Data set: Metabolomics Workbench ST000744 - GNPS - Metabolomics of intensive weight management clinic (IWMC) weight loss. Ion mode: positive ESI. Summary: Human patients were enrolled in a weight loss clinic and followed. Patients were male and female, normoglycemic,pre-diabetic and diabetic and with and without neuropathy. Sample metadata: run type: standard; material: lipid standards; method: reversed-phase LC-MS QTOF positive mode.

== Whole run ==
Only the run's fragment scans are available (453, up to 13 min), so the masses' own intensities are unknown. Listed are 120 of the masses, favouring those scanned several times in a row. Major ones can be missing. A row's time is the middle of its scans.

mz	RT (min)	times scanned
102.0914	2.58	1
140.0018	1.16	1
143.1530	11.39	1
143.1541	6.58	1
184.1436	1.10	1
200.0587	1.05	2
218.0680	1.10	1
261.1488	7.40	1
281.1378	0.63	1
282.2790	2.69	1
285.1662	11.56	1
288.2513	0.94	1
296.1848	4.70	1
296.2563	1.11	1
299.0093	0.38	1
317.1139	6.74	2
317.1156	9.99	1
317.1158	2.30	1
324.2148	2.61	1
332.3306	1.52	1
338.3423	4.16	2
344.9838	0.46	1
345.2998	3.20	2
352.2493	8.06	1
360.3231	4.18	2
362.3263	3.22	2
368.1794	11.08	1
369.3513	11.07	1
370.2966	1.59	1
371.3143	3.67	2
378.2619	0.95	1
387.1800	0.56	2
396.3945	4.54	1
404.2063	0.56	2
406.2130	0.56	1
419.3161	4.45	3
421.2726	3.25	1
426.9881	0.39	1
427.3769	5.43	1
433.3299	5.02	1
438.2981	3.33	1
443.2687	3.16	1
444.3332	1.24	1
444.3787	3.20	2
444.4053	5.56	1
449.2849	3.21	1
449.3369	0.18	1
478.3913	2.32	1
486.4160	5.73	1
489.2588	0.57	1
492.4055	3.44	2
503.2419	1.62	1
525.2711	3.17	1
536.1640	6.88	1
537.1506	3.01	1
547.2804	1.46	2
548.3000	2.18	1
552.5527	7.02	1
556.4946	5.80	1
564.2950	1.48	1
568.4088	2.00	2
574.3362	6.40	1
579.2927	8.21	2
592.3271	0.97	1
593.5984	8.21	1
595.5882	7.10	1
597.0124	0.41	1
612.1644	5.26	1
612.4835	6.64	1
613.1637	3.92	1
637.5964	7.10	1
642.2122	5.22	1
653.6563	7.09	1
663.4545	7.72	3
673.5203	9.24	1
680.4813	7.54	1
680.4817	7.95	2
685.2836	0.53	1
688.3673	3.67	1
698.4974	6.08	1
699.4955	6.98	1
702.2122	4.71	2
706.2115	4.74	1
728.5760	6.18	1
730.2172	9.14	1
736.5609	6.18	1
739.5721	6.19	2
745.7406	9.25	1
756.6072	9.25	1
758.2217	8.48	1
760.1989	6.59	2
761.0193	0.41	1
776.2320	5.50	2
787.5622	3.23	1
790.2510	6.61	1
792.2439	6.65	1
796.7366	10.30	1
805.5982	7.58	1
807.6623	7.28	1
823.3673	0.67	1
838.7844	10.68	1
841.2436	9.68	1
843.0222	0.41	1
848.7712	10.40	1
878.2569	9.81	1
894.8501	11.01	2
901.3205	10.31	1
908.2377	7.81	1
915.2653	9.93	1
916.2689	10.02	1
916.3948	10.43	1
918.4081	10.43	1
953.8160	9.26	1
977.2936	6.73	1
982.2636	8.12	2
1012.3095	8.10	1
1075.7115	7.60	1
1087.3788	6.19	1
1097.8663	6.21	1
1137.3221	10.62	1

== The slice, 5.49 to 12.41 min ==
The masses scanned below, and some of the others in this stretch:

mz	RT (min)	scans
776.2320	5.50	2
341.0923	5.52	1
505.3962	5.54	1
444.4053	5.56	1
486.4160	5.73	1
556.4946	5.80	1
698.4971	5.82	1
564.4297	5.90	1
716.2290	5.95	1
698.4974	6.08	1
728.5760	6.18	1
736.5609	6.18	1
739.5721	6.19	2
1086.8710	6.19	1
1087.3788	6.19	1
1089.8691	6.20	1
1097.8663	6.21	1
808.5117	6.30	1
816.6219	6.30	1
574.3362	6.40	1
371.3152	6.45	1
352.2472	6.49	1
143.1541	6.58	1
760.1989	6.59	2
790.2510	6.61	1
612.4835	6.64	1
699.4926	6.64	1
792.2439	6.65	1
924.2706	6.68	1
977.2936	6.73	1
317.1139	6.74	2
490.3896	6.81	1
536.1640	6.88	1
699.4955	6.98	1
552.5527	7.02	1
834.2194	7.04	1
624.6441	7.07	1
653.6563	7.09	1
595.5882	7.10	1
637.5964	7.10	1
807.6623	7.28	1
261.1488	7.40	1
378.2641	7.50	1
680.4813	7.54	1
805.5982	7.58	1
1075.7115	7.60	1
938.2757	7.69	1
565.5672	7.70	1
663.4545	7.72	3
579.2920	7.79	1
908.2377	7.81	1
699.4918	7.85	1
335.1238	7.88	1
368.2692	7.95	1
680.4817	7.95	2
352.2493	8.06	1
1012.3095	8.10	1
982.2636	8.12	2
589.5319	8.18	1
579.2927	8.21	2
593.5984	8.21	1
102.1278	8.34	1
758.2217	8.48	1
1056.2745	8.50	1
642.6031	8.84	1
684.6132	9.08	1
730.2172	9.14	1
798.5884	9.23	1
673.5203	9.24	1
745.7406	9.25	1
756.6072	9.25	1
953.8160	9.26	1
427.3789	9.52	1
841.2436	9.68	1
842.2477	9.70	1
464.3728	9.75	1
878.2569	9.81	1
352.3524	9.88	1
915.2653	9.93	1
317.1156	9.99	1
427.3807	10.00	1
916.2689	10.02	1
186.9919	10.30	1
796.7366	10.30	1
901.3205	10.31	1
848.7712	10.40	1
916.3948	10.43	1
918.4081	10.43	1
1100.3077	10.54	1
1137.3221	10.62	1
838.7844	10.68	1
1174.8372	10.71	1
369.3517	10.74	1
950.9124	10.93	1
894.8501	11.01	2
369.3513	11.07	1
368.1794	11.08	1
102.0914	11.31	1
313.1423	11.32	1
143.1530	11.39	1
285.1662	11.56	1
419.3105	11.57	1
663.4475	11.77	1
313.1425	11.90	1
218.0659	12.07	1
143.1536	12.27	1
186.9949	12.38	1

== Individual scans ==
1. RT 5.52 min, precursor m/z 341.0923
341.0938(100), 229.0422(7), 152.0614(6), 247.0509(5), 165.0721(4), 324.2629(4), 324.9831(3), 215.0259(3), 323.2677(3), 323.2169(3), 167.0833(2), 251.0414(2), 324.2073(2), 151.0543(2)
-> Best ion formula, uncertain: C19H18O4P+.

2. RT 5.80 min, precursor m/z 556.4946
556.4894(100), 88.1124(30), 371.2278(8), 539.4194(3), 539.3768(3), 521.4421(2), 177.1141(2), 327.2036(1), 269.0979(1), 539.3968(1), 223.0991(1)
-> By mass alone: 88.1124 C5H14N+. Candidate ion formulas, none certain: C33H66NO5+, score 0.29.

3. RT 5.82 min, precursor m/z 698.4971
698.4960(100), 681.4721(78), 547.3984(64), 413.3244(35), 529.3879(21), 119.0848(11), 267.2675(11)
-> Best ion formula, uncertain: C42H68NO7+.
Peak formulas, by exact mass:
- m/z 119.0848 C9H11+
- m/z 267.2675 C18H35O+
- m/z 413.3244 C24H45O5+
- m/z 529.3879 C33H53O5+
- m/z 547.3984 C33H55O6+
- m/z 681.4721 C42H65O7+
- m/z 698.4960 precursor
Possible structures for C42H64O7 [M+NH4]+ (probability):
- 23% CCCCCCCCCCCCCCCCCC(=O)OCC(O)C1OC(c2ccc(C)c(C)c2)OC2COC(c3ccc(C)c(C)c3)OC21
- 77% other

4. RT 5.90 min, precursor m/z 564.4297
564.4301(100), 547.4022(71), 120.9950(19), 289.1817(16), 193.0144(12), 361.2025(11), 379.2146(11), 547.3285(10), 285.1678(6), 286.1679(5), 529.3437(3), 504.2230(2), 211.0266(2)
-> [M+NH4]+ of C30H58O6S; a weak lead is Propanoic acid, 3,3'-sulfonylbis-, didodecyl ester, CCCCCCCCCCCCOC(=O)CCS(=O)(=O)CCC(=O)OCCCCCCCCCCCC or something close to it.
Peak formulas, by exact mass:
- m/z 120.9950 C3H5O3S+
- m/z 289.1817 C15H29O3S+
- m/z 379.2146 C18H35O6S+
- m/z 547.4022 C30H59O6S+
- m/z 564.4301 precursor

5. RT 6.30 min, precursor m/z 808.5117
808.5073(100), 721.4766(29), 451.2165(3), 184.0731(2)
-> Best ion formula, uncertain: C42H76NNaO10P+. Another ion of the same compound would help confirm this.

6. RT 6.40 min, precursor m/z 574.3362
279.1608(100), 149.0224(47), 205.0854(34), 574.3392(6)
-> Candidate ion formulas, none certain: C32H48NO8+, score 0.23.

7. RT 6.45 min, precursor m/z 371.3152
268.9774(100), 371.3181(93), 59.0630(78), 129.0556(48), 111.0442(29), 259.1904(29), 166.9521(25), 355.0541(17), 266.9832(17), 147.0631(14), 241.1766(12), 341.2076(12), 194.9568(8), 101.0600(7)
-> By mass alone: 111.0442 C6H7O2+, 101.0600 C5H9O2+.

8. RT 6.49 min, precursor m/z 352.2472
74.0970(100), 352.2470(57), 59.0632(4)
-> Composition C20H34NO4+; not identified further. This scan alone may not settle the call.
Peak formulas, by exact mass:
- m/z 74.0970 C4H12N+
- m/z 352.2470 precursor

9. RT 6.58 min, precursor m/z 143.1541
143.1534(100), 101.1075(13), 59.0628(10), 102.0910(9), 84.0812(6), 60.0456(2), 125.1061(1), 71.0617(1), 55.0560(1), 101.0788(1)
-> C8H19N2+; most likely C8H18N2 as [M+H]+. No structure assigned.

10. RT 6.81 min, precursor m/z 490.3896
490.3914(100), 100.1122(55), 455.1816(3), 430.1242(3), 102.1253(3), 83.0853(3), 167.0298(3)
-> C30H52NO4+; most likely C30H51NO4 as [M+H]+. No structure assigned. This scan alone may not settle the call.
Peak formulas, by exact mass:
- m/z 83.0853 C6H11+
- m/z 100.1122 C6H14N+
- m/z 490.3914 precursor

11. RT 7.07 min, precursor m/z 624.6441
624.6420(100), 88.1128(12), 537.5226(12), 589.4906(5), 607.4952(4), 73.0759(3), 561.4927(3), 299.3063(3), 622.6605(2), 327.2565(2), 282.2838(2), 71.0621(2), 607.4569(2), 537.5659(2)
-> By mass alone: 88.1128 C5H14N+, 73.0759 C3H9N2+.

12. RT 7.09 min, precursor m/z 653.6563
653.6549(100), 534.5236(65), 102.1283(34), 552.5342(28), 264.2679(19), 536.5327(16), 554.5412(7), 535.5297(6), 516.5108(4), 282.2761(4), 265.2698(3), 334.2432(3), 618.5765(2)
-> By mass alone: 102.1283 C6H16N+. Candidate ion formulas, none certain: C41H85N2O3+, score 0.21.

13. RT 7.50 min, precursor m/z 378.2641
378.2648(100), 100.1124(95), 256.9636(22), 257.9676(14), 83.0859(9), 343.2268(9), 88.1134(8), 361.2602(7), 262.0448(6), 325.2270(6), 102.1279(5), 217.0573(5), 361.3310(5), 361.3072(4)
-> C22H36NO4+; most likely C22H35NO4 as [M+H]+. No structure assigned. Likely class: Benzene and substituted derivatives.
Peak formulas, by exact mass:
- m/z 83.0859 C6H11+
- m/z 100.1124 C6H14N+
- m/z 102.1279 C6H16N+
- m/z 343.2268 C22H31O3+
- m/z 378.2648 precursor

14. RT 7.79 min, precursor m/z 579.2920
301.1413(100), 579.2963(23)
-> Best ion formula, uncertain: C32H44NaO8+.

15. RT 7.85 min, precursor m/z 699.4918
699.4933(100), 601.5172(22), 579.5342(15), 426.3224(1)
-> Likely the lipid PA 34:0 (C37H73O8P, [M+Na]+).
Peak formulas, by exact mass:
- m/z 579.5342 C35H72NaO4+
- m/z 601.5172 C37H70NaO4+
- m/z 699.4933 precursor

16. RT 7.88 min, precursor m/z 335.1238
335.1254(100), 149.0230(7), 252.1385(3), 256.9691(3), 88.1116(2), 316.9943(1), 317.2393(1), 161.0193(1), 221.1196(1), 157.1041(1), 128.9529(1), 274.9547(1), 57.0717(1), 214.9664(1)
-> Composition C19H20NaO4+; not identified further. Another ion of the same compound would help confirm this.

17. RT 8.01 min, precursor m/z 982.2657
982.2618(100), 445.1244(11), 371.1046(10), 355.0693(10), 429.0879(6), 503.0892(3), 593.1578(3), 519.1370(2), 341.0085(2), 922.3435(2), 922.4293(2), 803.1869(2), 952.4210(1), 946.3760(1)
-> Likely siloxane background ion.

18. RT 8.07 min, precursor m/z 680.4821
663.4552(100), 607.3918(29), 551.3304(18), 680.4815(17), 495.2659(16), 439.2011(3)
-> [M+NH4]+ of C42H63O4P; probably Tris(2,4-di-tert-butylphenyl)phosphate, CC(C)(C)c1ccc(OP(=O)(Oc2ccc(C(C)(C)C)cc2C(C)(C)C)Oc2ccc(C(C)(C)C)cc2C(C)(C)C)c(C(C)(C)C)c1 or a near isomer. Likely class: Organic phosphoric acids and derivatives.
Peak formulas, by exact mass:
- m/z 495.2659 C30H40O4P+
- m/z 551.3304 C34H48O4P+
- m/z 607.3918 C38H56O4P+
- m/z 663.4552 C42H64O4P+
- m/z 680.4815 precursor
Possible structures for C42H63O4P [M+NH4]+ (probability):
- 42% Tris(2,4-di-tert-butylphenyl)phosphate, CC(C)(C)c1ccc(OP(=O)(Oc2ccc(C(C)(C)C)cc2C(C)(C)C)Oc2ccc(C(C)(C)C)cc2C(C)(C)C)c(C(C)(C)C)c1
- 58% other

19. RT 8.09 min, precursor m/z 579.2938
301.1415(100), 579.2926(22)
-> Composition C32H44NaO8+; not identified further. This scan alone may not settle the call.

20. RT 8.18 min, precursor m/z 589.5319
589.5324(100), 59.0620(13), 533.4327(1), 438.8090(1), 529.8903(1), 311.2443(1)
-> Best ion formula, uncertain: C37H69N2O3+. Another ion of the same compound would help confirm this.

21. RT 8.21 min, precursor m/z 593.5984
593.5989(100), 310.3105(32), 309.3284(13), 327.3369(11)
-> [M+H]+ of C38H76N2O2; probably CCCCCCCCCCCCCCCCCC(=O)NCCNC(=O)CCCCCCCCCCCCCCCCC or a near isomer. Likely class: Fatty Acyls.
Peak formulas, by exact mass:
- m/z 310.3105 C20H40NO+
- m/z 327.3369 C20H43N2O+
- m/z 593.5989 precursor

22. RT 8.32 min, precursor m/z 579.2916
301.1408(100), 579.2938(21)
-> Best ion formula, uncertain: C32H44NaO8+.

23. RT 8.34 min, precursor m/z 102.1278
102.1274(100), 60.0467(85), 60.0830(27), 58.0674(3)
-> Best ion formula, uncertain: C6H16N+. Much of the strong signal is not assigned to this ion.

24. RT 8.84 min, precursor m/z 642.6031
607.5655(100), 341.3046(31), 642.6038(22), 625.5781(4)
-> Best ion formula, uncertain: C39H80NO5+.
Peak formulas, by exact mass:
- m/z 341.3046 C21H41O3+
- m/z 607.5655 C39H75O4+
- m/z 642.6038 precursor

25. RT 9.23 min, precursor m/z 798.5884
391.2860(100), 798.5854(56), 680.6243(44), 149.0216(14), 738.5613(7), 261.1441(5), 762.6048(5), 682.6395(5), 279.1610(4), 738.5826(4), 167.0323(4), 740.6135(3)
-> C48H80NO8+; most likely C24H38O4 as [2M+NH4]+. No structure assigned. Likely class: Benzene and substituted derivatives. Another ion of the same compound would help confirm this.
Peak formulas, by exact mass:
- m/z 391.2860 C27H37NO+•
- m/z 738.5613 C46H76NO6+
- m/z 798.5854 precursor

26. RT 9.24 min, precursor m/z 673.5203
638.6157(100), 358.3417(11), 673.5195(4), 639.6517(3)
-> Likely inorganic or metal-containing ion. This scan alone may not settle the call.

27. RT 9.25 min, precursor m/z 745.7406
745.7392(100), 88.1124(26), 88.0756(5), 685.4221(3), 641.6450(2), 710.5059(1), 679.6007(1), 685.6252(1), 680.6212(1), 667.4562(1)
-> By mass alone: 88.1124 C5H14N+, 88.0756 C4H10NO+.

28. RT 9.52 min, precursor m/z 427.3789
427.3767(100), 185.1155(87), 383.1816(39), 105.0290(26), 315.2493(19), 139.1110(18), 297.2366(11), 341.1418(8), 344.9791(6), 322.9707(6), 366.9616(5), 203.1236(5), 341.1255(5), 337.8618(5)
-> Composition C26H51O4+; not identified further. This scan alone may not settle the call.

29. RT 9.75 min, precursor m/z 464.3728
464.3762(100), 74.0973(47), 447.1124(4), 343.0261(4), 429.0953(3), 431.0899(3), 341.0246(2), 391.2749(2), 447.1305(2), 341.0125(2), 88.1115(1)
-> By mass alone: 74.0973 C4H12N+. Candidate ion formulas, none certain: C28H50NO4+, score 0.10.

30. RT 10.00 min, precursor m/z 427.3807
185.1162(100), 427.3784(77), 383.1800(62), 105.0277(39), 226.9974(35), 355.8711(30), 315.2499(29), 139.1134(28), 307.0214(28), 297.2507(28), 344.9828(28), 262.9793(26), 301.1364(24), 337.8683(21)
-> Best ion formula, uncertain: C26H51O4+. This spectrum alone may not be enough to confirm it.

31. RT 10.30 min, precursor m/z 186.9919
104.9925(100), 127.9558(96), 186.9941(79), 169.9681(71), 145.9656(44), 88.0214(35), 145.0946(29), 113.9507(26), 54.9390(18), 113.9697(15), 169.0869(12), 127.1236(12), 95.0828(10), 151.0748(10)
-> Unassigned.

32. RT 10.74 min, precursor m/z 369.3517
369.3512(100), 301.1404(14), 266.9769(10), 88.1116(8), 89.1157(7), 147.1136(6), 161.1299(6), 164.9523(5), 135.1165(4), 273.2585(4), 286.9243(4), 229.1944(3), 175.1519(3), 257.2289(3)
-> Composition C27H45+; not identified further. This scan alone may not settle the call.

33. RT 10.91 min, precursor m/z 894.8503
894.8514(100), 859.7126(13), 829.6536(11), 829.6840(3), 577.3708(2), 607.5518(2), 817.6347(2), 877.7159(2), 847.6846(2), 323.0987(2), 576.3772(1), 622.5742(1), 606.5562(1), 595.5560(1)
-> Best ion formula, uncertain: C56H112NO6+.

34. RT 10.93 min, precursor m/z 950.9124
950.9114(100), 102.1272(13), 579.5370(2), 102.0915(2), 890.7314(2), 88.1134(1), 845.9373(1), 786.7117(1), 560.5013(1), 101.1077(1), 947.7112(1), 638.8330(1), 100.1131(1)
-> By mass alone: 102.1272 C6H16N+, 102.0915 C5H12NO+, 101.1077 C5H13N2+.

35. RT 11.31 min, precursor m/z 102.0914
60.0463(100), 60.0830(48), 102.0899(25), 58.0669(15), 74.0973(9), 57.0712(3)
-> Best ion formula, uncertain: C5H12NO+.

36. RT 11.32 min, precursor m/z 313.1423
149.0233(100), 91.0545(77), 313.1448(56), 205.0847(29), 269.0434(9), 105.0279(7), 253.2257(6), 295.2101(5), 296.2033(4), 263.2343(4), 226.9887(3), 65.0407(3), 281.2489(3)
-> Candidate ion formulas, none certain: C19H21O4+, score 0.55. Top candidate: [M+H]+ of C19H20O4. Assuming C19H21O4+: peaks explained: 205.0847 C12H13O3+, 149.0233 C8H5O3+, 91.0545 C7H7+.

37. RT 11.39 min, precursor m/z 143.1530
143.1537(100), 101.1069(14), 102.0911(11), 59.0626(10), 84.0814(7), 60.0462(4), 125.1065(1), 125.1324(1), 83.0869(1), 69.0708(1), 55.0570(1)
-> C8H19N2+; most likely C8H18N2 as [M+H]+. No structure assigned.

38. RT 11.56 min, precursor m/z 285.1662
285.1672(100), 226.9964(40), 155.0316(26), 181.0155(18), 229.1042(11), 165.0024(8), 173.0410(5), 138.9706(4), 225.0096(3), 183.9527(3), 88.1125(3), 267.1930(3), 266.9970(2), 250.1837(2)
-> Mass differences fit C4H8 to 229.1042. By mass alone: 88.1125 C5H14N+.

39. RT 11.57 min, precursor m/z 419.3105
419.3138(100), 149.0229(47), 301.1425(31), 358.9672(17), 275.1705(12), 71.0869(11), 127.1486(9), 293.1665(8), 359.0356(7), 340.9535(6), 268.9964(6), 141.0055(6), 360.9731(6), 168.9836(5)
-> By mass alone: 127.1486 C9H19+.

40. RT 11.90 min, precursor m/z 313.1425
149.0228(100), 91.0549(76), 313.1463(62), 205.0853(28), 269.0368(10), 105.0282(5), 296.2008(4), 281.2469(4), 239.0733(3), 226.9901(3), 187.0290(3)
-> Candidate ion formulas, none certain: C19H21O4+, score 0.86. Top candidate: [M+H]+ of C19H20O4. Assuming C19H21O4+: peaks explained: 205.0853 C12H13O3+, 149.0228 C8H5O3+, 91.0549 C7H7+.

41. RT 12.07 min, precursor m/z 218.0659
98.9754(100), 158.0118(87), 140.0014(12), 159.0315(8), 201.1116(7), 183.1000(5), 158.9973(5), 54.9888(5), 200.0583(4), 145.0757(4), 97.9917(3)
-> Likely calcium adduct ion: CaC5H17NO4Na+.

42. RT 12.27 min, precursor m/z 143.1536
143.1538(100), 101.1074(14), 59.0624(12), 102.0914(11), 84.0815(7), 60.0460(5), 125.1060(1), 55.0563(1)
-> C8H19N2+; most likely C8H18N2 as [M+H]+. No structure assigned.

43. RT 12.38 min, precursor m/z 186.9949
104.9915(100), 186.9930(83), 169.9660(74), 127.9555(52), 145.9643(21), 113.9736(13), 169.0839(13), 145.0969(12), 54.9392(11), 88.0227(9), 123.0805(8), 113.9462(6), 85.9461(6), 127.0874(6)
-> Unassigned.

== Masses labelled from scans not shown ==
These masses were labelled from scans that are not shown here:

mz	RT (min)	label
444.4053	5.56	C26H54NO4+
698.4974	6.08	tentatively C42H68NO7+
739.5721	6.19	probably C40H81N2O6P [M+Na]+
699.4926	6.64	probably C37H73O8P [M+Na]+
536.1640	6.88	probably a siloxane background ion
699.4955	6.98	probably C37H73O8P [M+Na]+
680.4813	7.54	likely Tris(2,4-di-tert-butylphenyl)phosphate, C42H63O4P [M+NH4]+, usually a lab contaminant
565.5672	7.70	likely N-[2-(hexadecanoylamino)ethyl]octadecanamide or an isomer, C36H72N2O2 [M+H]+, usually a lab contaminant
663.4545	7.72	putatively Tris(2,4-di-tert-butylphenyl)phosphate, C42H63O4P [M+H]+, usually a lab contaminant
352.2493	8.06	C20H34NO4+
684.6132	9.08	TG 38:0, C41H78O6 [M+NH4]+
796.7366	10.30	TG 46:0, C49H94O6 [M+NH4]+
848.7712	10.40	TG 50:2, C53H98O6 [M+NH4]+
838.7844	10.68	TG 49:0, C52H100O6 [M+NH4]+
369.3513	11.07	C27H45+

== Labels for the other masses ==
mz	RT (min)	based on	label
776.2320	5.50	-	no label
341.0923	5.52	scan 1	tentatively C19H18O4P+
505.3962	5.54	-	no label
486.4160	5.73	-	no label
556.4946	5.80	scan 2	no label
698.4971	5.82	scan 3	tentatively C42H68NO7+
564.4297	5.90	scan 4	tentatively Propanoic acid, 3,3'-sulfonylbis-, didodecyl ester or an isomer, C30H58O6S [M+NH4]+, usually a lab contaminant
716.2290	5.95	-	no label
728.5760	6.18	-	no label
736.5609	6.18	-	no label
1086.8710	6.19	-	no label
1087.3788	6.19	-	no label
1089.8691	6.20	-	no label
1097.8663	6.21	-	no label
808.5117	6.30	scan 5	tentatively C42H76NNaO10P+
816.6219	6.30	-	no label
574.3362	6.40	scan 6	no label
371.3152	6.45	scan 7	no label
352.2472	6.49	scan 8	probably C20H34NO4+
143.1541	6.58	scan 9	probably C8H18N2 [M+H]+
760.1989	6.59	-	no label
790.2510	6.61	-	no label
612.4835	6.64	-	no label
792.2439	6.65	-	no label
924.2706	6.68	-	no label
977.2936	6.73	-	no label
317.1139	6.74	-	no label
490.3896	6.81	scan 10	probably C30H51NO4 [M+H]+
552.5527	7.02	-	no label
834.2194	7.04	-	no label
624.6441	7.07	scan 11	no label
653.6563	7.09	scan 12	no label
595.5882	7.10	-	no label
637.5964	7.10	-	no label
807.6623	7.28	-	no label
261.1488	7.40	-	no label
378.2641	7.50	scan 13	probably C22H35NO4 [M+H]+
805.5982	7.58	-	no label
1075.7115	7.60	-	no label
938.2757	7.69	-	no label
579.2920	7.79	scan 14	tentatively C32H44NaO8+
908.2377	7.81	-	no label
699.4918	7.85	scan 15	likely PA 34:0, C37H73O8P [M+Na]+
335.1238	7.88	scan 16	probably C19H20NaO4+
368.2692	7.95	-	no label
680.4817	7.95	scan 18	likely Tris(2,4-di-tert-butylphenyl)phosphate or an isomer, C42H63O4P [M+NH4]+, usually a lab contaminant
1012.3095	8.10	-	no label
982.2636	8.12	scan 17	probably a siloxane background ion
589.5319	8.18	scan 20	tentatively C37H69N2O3+
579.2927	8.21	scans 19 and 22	probably C32H44NaO8+
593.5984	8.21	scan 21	likely CCCCCCCCCCCCCCCCCC(=O)NCCNC(=O)CCCCCCCCCCCCCCCCC or an isomer, C38H76N2O2 [M+H]+, usually a lab contaminant
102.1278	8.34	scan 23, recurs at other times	tentatively C6H16N+ (the spectrum may be mixed) (perhaps background, or a peak's tail)
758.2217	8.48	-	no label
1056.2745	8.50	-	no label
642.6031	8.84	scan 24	tentatively C39H80NO5+
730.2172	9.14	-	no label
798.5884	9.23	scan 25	probably C24H38O4 [2M+NH4]+
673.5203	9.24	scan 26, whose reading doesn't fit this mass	no label
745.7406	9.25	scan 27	no label
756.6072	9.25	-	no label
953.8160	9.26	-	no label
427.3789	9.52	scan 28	probably C26H51O4+
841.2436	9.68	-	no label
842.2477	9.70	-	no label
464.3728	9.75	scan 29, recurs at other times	no label (perhaps background, or a peak's tail)
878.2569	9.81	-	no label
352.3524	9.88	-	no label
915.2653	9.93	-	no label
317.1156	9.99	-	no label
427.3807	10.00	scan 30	tentatively C26H51O4+
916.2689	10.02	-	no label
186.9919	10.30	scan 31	no label
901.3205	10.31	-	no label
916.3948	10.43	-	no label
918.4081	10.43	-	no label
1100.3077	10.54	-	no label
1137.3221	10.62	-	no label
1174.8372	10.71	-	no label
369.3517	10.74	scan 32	probably C27H45+
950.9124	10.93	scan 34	no label
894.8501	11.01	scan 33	tentatively C56H112NO6+
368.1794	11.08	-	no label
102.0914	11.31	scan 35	tentatively C5H12NO+
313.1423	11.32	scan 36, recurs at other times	no label (perhaps background, or a peak's tail)
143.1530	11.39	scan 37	probably C8H18N2 [M+H]+
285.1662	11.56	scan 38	no label
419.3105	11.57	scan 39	no label
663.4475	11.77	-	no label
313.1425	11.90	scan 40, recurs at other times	no label (perhaps background, or a peak's tail)
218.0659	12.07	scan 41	probably a calcium adduct ion
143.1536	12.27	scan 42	probably C8H18N2 [M+H]+
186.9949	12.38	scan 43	no label